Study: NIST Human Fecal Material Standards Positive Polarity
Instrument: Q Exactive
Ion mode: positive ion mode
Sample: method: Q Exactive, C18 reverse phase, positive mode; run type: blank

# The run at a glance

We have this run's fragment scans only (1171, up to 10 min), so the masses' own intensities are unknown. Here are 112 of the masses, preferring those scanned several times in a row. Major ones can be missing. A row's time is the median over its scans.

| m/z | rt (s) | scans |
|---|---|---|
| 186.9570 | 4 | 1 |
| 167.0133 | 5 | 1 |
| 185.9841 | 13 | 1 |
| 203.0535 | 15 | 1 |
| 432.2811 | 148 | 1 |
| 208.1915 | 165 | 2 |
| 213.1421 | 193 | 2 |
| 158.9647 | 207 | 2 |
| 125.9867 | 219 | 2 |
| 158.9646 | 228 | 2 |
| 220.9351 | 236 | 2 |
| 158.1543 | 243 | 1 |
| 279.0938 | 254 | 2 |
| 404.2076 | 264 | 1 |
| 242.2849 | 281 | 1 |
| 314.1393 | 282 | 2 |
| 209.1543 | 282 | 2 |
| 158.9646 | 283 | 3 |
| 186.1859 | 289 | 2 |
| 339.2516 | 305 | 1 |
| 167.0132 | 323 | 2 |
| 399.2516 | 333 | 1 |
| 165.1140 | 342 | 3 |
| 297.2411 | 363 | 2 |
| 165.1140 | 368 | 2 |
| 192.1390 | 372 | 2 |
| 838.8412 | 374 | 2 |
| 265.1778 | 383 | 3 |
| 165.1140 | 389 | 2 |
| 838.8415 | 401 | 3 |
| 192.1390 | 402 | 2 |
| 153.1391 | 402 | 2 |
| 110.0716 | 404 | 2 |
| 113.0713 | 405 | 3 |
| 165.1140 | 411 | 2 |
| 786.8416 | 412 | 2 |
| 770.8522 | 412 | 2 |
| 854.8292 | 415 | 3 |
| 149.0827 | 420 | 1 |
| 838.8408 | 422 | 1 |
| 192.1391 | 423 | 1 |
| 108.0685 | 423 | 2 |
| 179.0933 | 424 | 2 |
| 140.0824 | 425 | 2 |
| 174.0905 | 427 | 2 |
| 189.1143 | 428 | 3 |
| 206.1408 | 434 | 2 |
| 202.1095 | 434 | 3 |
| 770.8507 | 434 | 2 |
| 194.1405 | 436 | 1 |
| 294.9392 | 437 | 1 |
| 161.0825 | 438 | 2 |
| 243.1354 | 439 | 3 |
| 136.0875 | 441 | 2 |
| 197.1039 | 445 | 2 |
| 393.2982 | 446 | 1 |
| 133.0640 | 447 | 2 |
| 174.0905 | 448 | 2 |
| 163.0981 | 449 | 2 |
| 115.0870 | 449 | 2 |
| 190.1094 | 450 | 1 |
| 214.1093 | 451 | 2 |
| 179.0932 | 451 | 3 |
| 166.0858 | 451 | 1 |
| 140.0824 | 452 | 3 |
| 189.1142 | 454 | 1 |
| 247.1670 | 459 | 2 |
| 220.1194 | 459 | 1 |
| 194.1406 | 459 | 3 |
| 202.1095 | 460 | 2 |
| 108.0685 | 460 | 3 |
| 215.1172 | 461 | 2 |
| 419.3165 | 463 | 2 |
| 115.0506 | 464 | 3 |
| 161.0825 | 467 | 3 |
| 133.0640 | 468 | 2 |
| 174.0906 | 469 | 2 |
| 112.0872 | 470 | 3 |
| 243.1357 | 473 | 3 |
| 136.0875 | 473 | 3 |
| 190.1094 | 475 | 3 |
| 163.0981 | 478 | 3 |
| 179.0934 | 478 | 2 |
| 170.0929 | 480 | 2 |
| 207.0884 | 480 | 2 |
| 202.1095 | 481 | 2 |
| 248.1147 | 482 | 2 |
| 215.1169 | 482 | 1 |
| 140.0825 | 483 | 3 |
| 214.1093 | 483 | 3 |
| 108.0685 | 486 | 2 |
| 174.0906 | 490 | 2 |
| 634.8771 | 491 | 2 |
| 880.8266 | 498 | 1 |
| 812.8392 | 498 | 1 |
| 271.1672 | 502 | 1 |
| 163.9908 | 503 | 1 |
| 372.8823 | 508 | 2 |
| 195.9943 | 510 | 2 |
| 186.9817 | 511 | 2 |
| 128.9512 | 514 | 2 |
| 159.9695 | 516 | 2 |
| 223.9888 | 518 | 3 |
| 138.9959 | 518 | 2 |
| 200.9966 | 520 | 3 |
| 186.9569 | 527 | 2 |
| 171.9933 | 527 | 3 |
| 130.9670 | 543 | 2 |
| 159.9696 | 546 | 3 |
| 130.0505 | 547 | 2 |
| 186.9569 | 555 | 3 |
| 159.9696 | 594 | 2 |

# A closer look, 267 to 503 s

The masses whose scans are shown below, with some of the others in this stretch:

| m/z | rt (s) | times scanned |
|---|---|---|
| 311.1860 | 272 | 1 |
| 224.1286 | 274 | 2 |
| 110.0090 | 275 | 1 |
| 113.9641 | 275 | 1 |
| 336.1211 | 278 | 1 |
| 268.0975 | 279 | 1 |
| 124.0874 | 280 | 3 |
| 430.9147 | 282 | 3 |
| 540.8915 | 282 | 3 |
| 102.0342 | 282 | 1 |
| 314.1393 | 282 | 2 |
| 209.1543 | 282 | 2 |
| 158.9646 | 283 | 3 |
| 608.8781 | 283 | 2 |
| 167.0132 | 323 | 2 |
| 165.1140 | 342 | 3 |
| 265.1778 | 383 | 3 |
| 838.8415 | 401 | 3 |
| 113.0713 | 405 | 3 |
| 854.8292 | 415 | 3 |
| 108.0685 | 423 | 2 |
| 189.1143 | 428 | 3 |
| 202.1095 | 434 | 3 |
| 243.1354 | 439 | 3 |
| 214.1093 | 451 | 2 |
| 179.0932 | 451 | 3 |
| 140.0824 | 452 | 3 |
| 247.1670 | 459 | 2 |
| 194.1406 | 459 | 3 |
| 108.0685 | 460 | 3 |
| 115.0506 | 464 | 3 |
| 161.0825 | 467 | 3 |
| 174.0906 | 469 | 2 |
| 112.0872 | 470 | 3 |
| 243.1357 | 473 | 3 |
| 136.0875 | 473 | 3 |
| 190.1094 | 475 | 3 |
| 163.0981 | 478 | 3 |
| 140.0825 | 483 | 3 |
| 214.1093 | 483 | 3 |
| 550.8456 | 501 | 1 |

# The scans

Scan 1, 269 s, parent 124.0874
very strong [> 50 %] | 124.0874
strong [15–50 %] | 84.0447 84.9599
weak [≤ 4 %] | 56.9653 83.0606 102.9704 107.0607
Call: Ion formula C6H10N3+; adduct and structure open. May be an in-source fragment.

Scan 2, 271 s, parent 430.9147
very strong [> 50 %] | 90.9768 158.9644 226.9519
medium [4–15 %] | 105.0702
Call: Reads as salt cluster ion.

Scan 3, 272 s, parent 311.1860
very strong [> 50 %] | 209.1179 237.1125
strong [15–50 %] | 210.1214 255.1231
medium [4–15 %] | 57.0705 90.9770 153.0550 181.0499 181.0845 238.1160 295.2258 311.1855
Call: Neutral losses: C4H8 to 255.1231. C17H27O5+; most likely C17H26O5 as [M+H]+. No structure assigned.

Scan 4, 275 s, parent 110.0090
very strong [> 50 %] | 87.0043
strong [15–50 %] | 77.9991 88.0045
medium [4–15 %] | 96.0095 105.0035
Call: Probably not a sample metabolite as such: magnesium adduct ion, MgC3H4NO2+.

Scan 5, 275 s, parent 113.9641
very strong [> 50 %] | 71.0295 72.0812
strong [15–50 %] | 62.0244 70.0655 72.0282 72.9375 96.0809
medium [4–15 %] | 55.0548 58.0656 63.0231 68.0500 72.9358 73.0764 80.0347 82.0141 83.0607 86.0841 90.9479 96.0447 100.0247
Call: Probably not a sample metabolite as such: iron adduct ion, FeC2H4NO+. This scan alone may not settle the call.

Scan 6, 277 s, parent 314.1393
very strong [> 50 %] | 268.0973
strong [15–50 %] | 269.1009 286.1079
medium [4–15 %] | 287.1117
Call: C18H19NO4, seen as [M+H]+; assigned to Coumarin 314, CCOC(=O)c1cc2cc3c4c(c2oc1=O)CCCN4CCC3. Likely class: Coumarins and derivatives.
Possible structures for C18H19NO4 [M+H]+ (probability):
  Coumarin 314, CCOC(=O)c1cc2cc3c4c(c2oc1=O)CCCN4CCC3 (94%)
  not listed (6%)

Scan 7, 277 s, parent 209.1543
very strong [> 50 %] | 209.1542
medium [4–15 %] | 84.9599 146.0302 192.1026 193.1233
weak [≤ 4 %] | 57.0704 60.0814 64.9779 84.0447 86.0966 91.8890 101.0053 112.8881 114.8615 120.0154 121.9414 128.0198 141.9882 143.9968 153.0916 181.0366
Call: Neutral losses: C4H8 to 153.0916. Fragments with one fitting formula: 86.0966 C5H12N+, 60.0814 C3H10N+, 57.0704 C4H9+. Possible markers: 86.0966 (leucine or isoleucine immonium). Formula: undetermined. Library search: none.

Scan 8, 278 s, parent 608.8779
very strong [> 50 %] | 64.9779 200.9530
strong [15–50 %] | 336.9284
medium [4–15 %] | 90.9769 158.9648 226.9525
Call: Reads as inorganic or metal-containing ion.

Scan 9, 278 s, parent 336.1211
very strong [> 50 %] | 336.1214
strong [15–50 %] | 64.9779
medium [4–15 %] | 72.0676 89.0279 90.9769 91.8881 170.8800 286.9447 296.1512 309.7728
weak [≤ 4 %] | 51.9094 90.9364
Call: Comes out with scan 6, and together they fit one molecule, C18H19NO4, as [M+H]+ there and [M+Na]+ here. So this ion is probably C18H19NNaO4+.

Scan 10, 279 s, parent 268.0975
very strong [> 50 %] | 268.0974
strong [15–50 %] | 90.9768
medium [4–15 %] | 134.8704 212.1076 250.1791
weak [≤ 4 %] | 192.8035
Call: Best ion formula, uncertain: C16H14NO3+.

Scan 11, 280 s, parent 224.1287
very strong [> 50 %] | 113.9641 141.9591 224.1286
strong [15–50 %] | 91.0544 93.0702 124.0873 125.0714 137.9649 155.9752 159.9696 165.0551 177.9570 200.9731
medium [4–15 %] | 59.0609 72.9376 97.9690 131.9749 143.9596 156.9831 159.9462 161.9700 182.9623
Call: Neutral losses: C3H9N to 165.0551. Best ion formula, uncertain: C12H18NO3+. This spectrum alone may not be enough to confirm it. Much of the strong signal is not assigned to this ion.

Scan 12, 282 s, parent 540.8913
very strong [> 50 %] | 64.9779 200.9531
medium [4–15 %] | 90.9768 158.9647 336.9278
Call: Reads as inorganic or metal-containing ion.

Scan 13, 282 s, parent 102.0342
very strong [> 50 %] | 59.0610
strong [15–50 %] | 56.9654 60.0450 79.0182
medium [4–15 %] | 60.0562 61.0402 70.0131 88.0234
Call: Formula: undetermined. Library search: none.

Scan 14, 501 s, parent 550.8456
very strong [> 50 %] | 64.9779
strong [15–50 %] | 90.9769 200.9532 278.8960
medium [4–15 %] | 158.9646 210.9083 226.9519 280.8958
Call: Reads as inorganic or metal-containing ion.

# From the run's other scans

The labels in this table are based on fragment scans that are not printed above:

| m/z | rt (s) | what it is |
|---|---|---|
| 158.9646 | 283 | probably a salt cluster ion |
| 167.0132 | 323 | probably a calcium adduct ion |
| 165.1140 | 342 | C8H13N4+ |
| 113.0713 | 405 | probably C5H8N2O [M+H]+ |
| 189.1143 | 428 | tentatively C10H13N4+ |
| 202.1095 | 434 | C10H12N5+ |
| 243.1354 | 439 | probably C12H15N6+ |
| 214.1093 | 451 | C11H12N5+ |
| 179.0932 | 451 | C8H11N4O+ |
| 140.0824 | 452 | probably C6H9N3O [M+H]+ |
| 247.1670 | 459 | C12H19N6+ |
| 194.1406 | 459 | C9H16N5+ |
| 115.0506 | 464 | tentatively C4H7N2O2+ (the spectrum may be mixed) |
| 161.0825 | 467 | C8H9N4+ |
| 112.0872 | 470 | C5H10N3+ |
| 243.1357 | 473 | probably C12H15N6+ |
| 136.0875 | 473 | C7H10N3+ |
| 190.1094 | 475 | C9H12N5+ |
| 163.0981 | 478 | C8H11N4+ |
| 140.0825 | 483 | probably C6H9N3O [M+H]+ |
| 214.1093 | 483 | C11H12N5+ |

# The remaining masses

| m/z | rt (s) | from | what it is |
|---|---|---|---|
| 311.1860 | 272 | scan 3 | probably C17H26O5 [M+H]+ |
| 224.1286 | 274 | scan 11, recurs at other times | tentatively C12H18NO3+ (the spectrum may be mixed) (perhaps background, or a peak's tail) |
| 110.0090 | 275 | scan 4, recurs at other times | probably a magnesium adduct ion (perhaps background, or a peak's tail) |
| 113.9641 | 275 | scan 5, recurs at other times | probably an iron adduct ion (perhaps background, or a peak's tail) |
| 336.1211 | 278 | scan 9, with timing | probably [M+Na]+ of the molecule that gives 314.1393 (Coumarin 314), usually a lab contaminant |
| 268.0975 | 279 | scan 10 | tentatively C16H14NO3+ |
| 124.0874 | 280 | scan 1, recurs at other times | probably C6H10N3+ (perhaps background, or a peak's tail) |
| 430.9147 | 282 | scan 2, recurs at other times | probably a salt cluster ion (perhaps background, or a peak's tail) |
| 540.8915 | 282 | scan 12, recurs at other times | probably an inorganic or metal-containing ion (perhaps background, or a peak's tail) |
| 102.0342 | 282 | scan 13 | unknown |
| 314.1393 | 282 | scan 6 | Coumarin 314, C18H19NO4 [M+H]+, usually a lab contaminant |
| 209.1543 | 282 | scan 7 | unknown |
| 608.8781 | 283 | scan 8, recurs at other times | probably an inorganic or metal-containing ion (perhaps background, or a peak's tail) |
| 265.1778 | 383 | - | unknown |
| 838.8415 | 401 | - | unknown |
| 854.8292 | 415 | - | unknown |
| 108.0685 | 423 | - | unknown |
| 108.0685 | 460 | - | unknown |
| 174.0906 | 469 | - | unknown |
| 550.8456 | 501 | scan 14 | probably an inorganic or metal-containing ion |

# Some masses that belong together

- At 282 s, 2 masses probably come from one molecule, Coumarin 314 (C18H19NO4), usually a lab contaminant: 314.1393 [M+H]+ and 336.1211 [M+Na]+.